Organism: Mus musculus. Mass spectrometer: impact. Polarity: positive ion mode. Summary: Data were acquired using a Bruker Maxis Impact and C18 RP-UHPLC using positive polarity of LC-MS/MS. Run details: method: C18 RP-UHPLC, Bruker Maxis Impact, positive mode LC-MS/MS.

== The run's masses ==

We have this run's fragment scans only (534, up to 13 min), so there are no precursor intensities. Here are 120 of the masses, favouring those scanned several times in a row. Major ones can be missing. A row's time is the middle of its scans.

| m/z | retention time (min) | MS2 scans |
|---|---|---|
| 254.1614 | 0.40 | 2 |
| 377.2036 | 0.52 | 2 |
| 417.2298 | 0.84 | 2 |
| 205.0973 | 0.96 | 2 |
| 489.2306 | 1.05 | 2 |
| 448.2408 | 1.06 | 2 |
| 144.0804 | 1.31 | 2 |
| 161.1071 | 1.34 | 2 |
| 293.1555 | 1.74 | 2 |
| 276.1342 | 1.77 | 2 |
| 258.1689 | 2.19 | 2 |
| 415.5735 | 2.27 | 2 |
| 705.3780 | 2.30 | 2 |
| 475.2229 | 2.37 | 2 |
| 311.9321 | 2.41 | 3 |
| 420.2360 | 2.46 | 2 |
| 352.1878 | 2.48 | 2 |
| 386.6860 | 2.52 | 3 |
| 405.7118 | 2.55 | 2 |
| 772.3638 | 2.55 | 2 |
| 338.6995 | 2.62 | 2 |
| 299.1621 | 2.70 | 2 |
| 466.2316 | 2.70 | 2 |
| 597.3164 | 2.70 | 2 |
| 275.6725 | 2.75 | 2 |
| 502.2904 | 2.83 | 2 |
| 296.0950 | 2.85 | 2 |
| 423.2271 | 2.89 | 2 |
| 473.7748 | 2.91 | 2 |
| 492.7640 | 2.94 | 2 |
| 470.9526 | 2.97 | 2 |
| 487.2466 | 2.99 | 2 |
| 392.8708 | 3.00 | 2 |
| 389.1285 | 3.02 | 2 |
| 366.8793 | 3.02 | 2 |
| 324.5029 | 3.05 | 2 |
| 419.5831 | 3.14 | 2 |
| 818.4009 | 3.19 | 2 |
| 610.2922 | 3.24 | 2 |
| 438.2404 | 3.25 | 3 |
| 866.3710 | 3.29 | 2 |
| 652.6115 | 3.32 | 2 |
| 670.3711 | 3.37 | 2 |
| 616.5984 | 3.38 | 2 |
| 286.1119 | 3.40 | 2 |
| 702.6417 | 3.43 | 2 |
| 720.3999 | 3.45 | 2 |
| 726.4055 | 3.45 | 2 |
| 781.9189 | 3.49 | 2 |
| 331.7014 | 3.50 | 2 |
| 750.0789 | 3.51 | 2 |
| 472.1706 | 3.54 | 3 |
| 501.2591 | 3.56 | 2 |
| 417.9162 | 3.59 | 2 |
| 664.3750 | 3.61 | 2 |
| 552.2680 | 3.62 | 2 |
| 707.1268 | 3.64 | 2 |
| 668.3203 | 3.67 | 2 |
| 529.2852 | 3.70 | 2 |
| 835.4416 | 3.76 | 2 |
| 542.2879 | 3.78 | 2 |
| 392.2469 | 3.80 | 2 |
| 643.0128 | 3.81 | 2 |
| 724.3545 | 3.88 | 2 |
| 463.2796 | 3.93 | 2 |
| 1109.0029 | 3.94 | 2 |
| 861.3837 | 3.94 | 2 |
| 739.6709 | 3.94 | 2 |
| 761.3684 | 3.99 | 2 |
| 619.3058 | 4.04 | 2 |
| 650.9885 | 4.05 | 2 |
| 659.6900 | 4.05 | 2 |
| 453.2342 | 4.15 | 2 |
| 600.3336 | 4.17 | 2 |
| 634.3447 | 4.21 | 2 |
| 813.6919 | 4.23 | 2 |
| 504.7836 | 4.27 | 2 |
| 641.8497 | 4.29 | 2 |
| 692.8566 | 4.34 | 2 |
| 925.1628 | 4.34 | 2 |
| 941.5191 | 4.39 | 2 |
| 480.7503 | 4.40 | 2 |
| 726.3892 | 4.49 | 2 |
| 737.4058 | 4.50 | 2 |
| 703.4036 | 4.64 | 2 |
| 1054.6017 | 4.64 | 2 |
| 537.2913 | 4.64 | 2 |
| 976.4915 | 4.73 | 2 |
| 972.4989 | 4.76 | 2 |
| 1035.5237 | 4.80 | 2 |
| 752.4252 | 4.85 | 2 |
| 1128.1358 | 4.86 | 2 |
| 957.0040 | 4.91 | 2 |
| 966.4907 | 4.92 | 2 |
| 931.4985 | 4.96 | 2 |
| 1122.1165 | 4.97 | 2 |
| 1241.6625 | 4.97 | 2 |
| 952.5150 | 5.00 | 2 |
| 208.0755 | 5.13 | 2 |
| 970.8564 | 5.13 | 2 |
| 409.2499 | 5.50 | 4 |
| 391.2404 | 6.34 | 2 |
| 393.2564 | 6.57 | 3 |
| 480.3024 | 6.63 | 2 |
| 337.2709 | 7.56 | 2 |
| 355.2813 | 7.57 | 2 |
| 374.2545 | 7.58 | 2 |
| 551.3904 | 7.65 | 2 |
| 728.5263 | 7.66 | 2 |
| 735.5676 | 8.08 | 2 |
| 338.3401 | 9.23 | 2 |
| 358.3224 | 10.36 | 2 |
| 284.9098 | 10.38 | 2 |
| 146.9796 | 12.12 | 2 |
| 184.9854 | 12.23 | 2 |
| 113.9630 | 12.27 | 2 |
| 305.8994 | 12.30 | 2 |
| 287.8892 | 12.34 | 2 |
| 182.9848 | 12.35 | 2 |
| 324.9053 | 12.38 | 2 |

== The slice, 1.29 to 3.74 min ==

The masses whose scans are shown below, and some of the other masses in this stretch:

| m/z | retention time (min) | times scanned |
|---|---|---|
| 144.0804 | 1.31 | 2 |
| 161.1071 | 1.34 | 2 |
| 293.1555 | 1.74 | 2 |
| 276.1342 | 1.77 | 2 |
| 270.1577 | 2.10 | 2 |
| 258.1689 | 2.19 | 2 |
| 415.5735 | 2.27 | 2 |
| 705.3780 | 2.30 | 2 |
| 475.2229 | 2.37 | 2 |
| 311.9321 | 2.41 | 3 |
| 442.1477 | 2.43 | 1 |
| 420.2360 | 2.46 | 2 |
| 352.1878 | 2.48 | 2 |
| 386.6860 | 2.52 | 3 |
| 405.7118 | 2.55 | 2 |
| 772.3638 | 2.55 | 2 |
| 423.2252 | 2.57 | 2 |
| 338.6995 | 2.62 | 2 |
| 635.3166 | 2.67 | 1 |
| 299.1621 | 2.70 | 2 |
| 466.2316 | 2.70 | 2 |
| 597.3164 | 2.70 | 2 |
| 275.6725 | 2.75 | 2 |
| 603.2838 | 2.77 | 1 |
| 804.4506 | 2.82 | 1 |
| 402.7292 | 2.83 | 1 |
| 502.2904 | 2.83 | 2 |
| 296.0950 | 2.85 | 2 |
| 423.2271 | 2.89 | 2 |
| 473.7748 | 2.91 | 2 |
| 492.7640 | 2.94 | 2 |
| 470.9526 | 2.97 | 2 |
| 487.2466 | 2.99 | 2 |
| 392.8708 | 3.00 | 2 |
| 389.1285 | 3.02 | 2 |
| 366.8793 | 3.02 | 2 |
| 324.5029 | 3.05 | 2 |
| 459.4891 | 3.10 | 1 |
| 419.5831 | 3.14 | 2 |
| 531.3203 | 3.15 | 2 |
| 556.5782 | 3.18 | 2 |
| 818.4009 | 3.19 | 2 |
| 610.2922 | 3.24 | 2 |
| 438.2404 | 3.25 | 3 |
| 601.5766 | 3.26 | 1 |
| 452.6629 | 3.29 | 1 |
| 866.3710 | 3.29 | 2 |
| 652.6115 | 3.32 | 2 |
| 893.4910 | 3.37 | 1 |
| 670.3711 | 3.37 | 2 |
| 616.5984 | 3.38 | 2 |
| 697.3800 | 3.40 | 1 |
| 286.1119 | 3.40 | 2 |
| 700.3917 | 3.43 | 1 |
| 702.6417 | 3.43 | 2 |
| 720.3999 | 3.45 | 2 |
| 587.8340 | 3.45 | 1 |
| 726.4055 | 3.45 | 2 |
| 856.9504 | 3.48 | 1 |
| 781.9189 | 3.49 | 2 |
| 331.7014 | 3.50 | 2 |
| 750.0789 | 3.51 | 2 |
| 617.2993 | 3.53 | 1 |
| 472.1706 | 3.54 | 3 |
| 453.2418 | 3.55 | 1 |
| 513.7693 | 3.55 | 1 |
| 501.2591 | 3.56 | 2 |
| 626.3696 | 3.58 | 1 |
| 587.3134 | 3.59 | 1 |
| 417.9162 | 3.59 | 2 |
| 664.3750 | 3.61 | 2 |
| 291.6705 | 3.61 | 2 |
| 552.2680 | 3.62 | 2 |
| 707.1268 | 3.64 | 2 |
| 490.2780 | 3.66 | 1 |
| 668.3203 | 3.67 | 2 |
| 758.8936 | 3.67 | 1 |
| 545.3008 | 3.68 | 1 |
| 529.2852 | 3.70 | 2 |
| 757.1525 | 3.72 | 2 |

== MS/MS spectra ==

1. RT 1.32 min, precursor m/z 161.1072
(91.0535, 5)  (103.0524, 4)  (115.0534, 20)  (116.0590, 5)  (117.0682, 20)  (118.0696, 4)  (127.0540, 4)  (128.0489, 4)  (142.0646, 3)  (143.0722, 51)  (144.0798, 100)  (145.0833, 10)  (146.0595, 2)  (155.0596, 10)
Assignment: The ion is C10H13N2+. Estimated probability 1.00. Likely class: Indoles and derivatives.
Peak assignments:
  144.0798 C10H10N+ (loss of NH3)
  117.0682 C9H9+ (loss of CH4N2)
  115.0534 C9H7+ (loss of CH6N2)
  91.0535 C7H7+ (loss of C3H6N2)

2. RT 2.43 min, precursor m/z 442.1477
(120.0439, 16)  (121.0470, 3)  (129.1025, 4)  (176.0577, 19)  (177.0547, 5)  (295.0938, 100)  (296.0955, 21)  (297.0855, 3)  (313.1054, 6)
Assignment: Level 2: folic acid | C19H19N7O6 | [M+H]+ | Nc1nc(=O)c2nc(CNc3ccc(C(=O)NC(CCC(=O)O)C(=O)O)cc3)cnc2[nH]1 A positional isomer or stereoisomer could give the same spectrum. Compound class: Organic acids and derivatives > Carboxylic acids and derivatives.
Peak assignments:
  177.0547 C10H9O3+
  120.0439 C7H6NO+

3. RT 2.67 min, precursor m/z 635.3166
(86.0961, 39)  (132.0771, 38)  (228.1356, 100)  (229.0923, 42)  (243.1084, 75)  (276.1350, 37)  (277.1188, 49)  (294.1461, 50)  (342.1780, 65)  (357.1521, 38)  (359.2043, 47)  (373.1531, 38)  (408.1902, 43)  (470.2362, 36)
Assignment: Ion C28H43N8O9+, likely [M+H]+ of C28H42N8O9; structure open. Estimated probability 0.96. Likely class: Carboxylic acids and derivatives.
Chance of each structure for C28H42N8O9 [M+H]+:
  0.17 CCC(C)C(N)C(=O)NC(CC(N)=O)C(=O)NC(CC(N)=O)C(=O)NC(CCC(N)=O)C(=O)NC(Cc1ccccc1)C(=O)O (in silico)
  0.83 not listed
Peak assignments:
  408.1902 C23H26N3O4+
  132.0771 C4H10N3O2+
  86.0961 C5H12N+

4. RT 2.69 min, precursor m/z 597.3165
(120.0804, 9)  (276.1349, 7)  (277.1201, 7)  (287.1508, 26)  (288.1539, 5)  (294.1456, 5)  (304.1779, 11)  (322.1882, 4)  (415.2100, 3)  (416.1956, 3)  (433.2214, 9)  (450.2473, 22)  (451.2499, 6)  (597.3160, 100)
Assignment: Ion C29H41N8O6+, likely [M+H]+ of C29H40N8O6; structure open. Estimated probability 0.96. Likely class: Polypeptides.
Chance of each structure for C29H40N8O6 [M+H]+:
  0.23 N=C(N)NCCCC(NC(=O)C(N)Cc1ccccc1)C(=O)NC(CCC(N)=O)C(=O)NC(Cc1ccccc1)C(=O)O (in silico)
  0.77 not listed
Peak assignments:
  597.3160 C29H41N8O6+ precursor
  416.1956 C25H26N3O3+
  120.0804 C8H10N+

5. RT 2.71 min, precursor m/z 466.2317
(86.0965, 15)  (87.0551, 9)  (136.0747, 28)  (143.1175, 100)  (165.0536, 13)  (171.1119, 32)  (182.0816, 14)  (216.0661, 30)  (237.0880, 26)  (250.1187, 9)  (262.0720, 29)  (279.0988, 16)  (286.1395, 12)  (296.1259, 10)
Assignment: Ion C21H32N5O7+, likely [M+H]+ of C21H31N5O7; structure open. Estimated probability 0.92. Likely class: Polypeptides.
Chance of each structure for C21H31N5O7 [M+H]+:
  0.17 CC(C)CC(NC(=O)CN)C(=O)NC(CC(N)=O)C(=O)NC(Cc1ccc(O)cc1)C(=O)O (in silico)
  0.03 CCC(C)C(NC(=O)CN)C(=O)NC(CC(N)=O)C(=O)NC(Cc1ccc(O)cc1)C(=O)O (in silico)
  0.80 not listed
Peak assignments:
  296.1259 C18H18NO3+
  286.1395 C12H20N3O5+
  262.0720 C13H12NO5+
  250.1187 C12H16N3O3+
  237.0880 C11H13N2O4+
  216.0661 C12H10NO3+
  182.0816 C9H12NO3+
  171.1119 C8H15N2O2+
  165.0536 C9H9O3+
  143.1175 C7H15N2O+
  136.0747 C8H10NO+
  87.0551 C3H7N2O+
  86.0965 C5H12N+

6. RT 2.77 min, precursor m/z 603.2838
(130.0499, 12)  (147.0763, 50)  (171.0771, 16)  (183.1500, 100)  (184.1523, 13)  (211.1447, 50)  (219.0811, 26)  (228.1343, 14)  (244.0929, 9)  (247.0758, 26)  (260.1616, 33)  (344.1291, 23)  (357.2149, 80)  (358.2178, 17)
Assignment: Ion C25H43N6O9S+, likely [M+H]+ of C25H42N6O9S; structure open. Estimated probability 0.96. Likely class: Polypeptides.
Chance of each structure for C25H42N6O9S [M+H]+:
  0.07 CSCCC(NC(=O)C(N)CC(=O)O)C(=O)N1CCCC1C(=O)NC(CC(C)C)C(=O)NC(CCC(N)=O)C(=O)O (in silico)
  0.04 CCC(C)C(NC(=O)C1CCCN1C(=O)C(CCSC)NC(=O)C(N)CC(=O)O)C(=O)NC(CCC(N)=O)C(=O)O (in silico)
  0.89 not listed
Peak assignments:
  344.1291 C14H22N3O5S+
  244.0929 C9H14N3O5+
  228.1343 C10H18N3O3+
  211.1447 C11H19N2O2+
  183.1500 C10H19N2O+
  171.0771 C7H11N2O3+
  147.0763 C5H11N2O3+
  130.0499 C5H8NO3+

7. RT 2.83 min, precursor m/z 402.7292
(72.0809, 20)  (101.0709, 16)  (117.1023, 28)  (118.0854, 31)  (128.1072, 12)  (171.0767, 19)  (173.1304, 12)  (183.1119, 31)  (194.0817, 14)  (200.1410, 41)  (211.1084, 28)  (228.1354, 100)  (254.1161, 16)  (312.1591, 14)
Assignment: Low-mass fragments fit 118.0854 C5H12NO2+, 117.1023 C5H13N2O+, 101.0709 C4H9N2O+, 72.0809 C4H10N+. No formula scored well. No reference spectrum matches.

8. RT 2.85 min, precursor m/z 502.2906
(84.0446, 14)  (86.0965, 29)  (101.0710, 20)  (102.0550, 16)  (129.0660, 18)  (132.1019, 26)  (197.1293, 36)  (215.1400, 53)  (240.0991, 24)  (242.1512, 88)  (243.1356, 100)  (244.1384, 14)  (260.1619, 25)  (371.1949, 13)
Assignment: The ion is C22H40N5O8+. Estimated probability 0.96.
Peak assignments:
  371.1949 C21H27N2O4+
  215.1400 C10H19N2O3+
  197.1293 C10H17N2O2+
  132.1019 C6H14NO2+
  129.0660 C5H9N2O2+
  102.0550 C4H8NO2+
  101.0710 C4H9N2O+
  86.0965 C5H12N+
  84.0446 C4H6NO+

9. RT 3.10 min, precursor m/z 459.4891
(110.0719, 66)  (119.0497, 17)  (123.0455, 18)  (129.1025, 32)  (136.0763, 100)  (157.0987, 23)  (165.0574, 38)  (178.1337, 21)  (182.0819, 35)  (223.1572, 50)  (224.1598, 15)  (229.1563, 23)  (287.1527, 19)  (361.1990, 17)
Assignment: Low-mass fragments fit 136.0763 C8H10NO+. Possible markers: 136.0763 (tyrosine immonium). No formula scored well. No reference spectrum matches.

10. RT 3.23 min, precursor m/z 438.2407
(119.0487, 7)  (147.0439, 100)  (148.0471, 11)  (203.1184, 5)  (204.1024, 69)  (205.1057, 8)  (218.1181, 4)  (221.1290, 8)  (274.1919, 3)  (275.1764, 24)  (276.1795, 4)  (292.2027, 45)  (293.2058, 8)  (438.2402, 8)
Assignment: C25H31N3O4, seen as [M+H]+. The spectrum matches Dicoumaroyl Spermidine, O=C(C=Cc1ccc(O)cc1)NCCCCNCCCNC(=O)C=Cc1ccc(O)cc1 (MSI level 2). Class: Benzenoids > Benzene and substituted derivatives.
Peak assignments:
  438.2402 C25H32N3O4+ precursor
  221.1290 C12H17N2O2+
  204.1024 C12H14NO2+
  203.1184 C12H15N2O+
  147.0439 C9H7O2+ coumaroyl acylium
  119.0487 C8H7O+

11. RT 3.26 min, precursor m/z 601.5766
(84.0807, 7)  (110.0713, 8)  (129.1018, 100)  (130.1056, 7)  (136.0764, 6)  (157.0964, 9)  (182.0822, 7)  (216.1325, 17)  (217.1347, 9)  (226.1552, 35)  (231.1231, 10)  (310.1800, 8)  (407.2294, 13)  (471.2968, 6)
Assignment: Low-mass fragments fit 136.0764 C8H10NO+, 84.0807 C5H10N+. No formula scored well. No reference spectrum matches.

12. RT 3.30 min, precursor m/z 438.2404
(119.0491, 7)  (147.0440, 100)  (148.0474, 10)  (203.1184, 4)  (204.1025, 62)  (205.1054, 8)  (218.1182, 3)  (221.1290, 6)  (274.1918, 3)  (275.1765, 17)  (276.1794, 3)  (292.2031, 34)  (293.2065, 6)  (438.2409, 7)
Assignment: Putatively Dicoumaroyl Spermidine (C25H31N3O4, [M+H]+): O=C(C=Cc1ccc(O)cc1)NCCCCNCCCNC(=O)C=Cc1ccc(O)cc1. Belongs to Benzenoids / Benzene and substituted derivatives.
Peak assignments:
  438.2409 C25H32N3O4+ precursor
  221.1290 C12H17N2O2+
  204.1025 C12H14NO2+
  203.1184 C12H15N2O+
  147.0440 C9H7O2+ coumaroyl acylium
  119.0491 C8H7O+

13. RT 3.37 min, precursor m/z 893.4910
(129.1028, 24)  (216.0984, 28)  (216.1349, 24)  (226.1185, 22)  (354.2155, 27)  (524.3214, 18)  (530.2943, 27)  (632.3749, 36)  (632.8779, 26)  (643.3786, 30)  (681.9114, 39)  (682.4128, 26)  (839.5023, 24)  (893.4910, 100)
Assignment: Low-mass fragments fit 129.1028 C6H13N2O+. No formula scored well. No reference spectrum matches.

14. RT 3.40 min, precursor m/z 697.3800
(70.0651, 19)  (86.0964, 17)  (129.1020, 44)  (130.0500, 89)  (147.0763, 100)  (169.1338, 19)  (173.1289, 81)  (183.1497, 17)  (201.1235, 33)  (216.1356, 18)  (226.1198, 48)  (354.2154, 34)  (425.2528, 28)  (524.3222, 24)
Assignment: Low-mass fragments fit 130.0500 C5H8NO3+, 86.0964 C5H12N+, 70.0651 C4H8N+. Possible markers: 86.0964 (leucine or isoleucine immonium), 70.0651 (proline immonium). No formula scored well. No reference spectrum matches.

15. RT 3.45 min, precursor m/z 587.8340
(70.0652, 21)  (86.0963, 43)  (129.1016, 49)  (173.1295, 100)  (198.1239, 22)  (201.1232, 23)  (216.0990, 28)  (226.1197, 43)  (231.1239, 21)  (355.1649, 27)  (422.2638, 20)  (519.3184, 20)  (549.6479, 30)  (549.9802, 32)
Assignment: Low-mass fragments fit 86.0963 C5H12N+, 70.0652 C4H8N+. Possible markers: 86.0963 (leucine or isoleucine immonium), 70.0652 (proline immonium). No formula scored well. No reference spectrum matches.

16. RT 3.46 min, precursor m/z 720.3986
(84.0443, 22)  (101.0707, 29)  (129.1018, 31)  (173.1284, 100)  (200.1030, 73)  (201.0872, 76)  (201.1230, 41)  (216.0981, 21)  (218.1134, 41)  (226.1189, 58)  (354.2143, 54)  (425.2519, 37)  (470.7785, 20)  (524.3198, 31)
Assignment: Low-mass fragments fit 101.0707 C4H9N2O+, 84.0443 C4H6NO+. Possible markers: 84.0443 (glutamate or glutamine fragment). No formula scored well. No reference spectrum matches.

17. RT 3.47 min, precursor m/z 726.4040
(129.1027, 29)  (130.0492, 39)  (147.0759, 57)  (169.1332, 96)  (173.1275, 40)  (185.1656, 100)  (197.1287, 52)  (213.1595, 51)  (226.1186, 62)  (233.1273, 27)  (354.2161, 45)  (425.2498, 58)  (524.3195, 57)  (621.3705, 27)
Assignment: Low-mass fragments fit 130.0492 C5H8NO3+, 129.1027 C6H13N2O+. No formula scored well. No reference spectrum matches.

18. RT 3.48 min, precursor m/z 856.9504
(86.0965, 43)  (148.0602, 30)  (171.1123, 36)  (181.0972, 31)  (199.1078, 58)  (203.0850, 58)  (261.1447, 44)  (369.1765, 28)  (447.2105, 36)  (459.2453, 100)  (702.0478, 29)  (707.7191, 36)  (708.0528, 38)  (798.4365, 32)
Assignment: Low-mass fragments fit 86.0965 C5H12N+. Possible markers: 86.0965 (leucine or isoleucine immonium). No formula scored well. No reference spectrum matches.

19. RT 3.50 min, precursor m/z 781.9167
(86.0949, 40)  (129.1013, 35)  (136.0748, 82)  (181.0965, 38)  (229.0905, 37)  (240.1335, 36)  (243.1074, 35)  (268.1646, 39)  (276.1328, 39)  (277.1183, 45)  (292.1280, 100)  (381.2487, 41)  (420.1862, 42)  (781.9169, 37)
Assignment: Low-mass fragments fit 86.0949 C5H12N+. Possible markers: 86.0949 (leucine or isoleucine immonium). No formula scored well. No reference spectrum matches.

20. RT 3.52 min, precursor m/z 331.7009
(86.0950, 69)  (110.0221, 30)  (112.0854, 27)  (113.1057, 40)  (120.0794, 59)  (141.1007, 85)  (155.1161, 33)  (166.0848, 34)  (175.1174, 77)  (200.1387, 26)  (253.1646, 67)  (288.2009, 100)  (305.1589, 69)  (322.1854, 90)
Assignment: Low-mass fragments fit 113.1057 C6H13N2+, 86.0950 C5H12N+. Possible markers: 86.0950 (leucine or isoleucine immonium). No formula scored well. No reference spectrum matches.

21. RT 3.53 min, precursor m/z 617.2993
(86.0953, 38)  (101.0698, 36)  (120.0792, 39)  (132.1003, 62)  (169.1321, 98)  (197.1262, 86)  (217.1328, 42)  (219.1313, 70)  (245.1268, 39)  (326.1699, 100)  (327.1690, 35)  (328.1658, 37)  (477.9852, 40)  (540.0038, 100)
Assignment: Low-mass fragments fit 101.0698 C4H9N2O+, 86.0953 C5H12N+. Possible markers: 86.0953 (leucine or isoleucine immonium). No formula scored well. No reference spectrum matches.

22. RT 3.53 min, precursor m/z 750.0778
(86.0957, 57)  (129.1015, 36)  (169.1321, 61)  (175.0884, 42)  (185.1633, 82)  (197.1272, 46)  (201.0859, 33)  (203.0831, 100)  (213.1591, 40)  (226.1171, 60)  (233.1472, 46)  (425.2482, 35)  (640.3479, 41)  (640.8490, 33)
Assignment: Low-mass fragments fit 86.0957 C5H12N+. Possible markers: 86.0957 (leucine or isoleucine immonium). No formula scored well. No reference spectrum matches.

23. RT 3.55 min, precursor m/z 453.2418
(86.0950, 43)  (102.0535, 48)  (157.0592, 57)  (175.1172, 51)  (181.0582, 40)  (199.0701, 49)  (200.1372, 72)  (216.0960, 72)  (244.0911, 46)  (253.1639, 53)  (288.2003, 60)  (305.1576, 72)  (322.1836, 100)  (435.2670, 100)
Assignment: Low-mass fragments fit 102.0535 C4H8NO2+, 86.0950 C5H12N+. Possible markers: 86.0950 (leucine or isoleucine immonium). No formula scored well. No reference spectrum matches.

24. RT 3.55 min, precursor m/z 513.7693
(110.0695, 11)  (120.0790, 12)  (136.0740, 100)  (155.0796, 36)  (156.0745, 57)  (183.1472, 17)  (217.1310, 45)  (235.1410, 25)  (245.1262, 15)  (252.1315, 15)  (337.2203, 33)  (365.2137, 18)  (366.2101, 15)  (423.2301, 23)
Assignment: No formula scored well. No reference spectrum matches.

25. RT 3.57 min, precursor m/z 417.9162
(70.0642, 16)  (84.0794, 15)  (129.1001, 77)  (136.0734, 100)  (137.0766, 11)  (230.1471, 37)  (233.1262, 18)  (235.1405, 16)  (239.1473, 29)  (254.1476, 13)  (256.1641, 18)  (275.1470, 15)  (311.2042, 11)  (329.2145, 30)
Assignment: Low-mass fragments fit 84.0794 C5H10N+, 70.0642 C4H8N+. Possible markers: 70.0642 (proline immonium). No formula scored well. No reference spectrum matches.

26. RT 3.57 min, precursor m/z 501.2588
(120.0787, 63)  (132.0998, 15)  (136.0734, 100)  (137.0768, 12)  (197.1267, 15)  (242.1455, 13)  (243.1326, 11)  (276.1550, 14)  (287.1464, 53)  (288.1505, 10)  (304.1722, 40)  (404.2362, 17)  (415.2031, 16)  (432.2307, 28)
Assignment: No formula scored well. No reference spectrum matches.

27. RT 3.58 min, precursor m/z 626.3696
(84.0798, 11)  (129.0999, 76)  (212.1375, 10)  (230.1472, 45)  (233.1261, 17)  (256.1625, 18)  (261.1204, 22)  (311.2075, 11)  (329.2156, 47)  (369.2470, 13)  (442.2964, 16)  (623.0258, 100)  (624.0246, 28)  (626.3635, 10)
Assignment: Low-mass fragments fit 84.0798 C5H10N+. No formula scored well. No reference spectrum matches.

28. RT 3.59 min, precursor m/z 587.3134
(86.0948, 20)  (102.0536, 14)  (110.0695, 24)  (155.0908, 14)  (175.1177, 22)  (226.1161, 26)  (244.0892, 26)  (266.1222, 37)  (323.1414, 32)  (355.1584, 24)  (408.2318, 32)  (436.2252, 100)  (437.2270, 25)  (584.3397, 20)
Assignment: Low-mass fragments fit 102.0536 C4H8NO2+, 86.0948 C5H12N+. Possible markers: 86.0948 (leucine or isoleucine immonium). No formula scored well. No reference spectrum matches.

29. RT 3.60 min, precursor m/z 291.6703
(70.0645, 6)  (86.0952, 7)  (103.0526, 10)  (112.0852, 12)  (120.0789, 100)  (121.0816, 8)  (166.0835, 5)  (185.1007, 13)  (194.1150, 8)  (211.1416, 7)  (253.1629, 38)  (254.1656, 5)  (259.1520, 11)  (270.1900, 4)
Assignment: Low-mass fragments fit 86.0952 C5H12N+, 70.0645 C4H8N+. No formula scored well. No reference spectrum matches.

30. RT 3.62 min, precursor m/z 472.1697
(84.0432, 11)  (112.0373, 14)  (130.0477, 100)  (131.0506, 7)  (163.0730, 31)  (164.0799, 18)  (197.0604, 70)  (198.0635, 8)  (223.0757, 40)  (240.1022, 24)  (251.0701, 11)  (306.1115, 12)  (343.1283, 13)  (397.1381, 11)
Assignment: Mass differences fit C2H5NO2 to 397.1381, C5H7NO3 to 343.1283. No formula scored well. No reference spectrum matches.

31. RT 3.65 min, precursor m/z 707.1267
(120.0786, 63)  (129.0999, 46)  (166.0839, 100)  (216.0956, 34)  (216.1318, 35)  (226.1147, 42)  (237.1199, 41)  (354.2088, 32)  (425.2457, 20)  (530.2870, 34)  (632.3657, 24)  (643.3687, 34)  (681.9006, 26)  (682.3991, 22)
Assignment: No formula scored well. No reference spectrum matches.

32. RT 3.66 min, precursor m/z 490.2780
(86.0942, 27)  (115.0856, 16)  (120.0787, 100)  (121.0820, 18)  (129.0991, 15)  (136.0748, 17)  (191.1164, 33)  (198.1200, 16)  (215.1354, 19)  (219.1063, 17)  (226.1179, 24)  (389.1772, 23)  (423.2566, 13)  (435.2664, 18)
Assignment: Low-mass fragments fit 115.0856 C5H11N2O+. No formula scored well. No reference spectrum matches.

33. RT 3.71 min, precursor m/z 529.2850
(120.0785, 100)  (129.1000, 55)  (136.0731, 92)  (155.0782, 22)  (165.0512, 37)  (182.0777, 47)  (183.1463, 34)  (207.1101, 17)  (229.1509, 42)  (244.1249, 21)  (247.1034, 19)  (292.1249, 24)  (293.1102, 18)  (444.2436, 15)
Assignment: No formula scored well. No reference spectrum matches.

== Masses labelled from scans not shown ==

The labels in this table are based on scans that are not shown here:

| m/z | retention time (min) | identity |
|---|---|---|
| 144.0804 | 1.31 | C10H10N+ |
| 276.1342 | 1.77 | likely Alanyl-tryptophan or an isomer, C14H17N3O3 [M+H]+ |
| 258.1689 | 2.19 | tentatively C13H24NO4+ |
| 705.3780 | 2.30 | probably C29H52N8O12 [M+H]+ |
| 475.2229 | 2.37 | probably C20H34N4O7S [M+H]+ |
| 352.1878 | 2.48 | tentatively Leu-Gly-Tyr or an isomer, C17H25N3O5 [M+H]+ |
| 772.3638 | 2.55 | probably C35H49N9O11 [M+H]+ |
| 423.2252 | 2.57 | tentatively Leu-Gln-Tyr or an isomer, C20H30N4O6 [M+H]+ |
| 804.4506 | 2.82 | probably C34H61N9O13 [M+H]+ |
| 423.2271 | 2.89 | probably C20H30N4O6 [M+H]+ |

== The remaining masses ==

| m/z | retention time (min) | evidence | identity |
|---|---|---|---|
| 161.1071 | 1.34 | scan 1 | C10H13N2+ |
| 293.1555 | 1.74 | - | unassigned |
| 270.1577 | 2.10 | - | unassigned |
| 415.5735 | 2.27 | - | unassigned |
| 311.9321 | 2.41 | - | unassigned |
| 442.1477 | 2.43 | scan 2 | putatively folic acid, C19H19N7O6 [M+H]+ |
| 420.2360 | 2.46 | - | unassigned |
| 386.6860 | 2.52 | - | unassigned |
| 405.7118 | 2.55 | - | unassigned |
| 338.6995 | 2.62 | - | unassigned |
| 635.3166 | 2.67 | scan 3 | probably C28H42N8O9 [M+H]+ |
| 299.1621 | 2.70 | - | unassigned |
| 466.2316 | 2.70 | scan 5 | probably C21H31N5O7 [M+H]+ |
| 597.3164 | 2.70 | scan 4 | probably C29H40N8O6 [M+H]+ |
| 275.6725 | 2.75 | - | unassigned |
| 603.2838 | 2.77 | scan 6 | probably C25H42N6O9S [M+H]+ |
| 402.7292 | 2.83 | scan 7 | unassigned |
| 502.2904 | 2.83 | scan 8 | C22H40N5O8+ |
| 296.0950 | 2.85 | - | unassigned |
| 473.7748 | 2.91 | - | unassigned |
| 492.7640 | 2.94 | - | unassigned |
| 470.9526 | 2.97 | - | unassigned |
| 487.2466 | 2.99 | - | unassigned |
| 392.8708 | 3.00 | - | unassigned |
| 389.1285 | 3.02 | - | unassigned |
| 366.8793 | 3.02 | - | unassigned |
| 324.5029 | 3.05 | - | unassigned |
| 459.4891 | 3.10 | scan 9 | unassigned |
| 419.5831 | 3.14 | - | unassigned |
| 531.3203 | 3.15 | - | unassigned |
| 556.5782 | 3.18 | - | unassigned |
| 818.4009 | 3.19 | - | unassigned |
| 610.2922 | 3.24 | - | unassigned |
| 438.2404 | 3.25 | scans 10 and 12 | putatively Dicoumaroyl Spermidine, C25H31N3O4 [M+H]+ |
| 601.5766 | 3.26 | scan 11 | unassigned |
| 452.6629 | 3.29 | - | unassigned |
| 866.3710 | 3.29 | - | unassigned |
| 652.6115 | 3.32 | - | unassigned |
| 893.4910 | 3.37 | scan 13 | unassigned |
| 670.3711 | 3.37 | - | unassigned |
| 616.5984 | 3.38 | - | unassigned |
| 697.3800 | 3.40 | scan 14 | unassigned |
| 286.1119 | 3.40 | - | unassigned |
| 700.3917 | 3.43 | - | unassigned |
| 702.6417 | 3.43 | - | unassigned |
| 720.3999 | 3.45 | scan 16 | unassigned |
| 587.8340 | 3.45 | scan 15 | unassigned |
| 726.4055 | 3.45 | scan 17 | unassigned |
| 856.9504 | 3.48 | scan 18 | unassigned |
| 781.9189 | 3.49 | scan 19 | unassigned |
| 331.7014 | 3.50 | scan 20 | unassigned |
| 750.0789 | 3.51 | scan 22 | unassigned |
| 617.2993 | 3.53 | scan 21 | unassigned |
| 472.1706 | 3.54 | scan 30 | unassigned |
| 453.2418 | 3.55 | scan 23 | unassigned |
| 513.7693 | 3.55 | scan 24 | unassigned |
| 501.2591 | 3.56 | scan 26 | unassigned |
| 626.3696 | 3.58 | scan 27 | unassigned |
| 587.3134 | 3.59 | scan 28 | unassigned |
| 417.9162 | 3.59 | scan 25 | unassigned |
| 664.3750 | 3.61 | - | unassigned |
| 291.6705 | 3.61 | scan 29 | unassigned |
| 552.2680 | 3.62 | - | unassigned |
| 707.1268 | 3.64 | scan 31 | unassigned |
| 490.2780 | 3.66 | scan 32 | unassigned |
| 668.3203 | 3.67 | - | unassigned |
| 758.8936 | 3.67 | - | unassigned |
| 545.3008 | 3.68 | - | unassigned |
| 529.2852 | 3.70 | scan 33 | unassigned |
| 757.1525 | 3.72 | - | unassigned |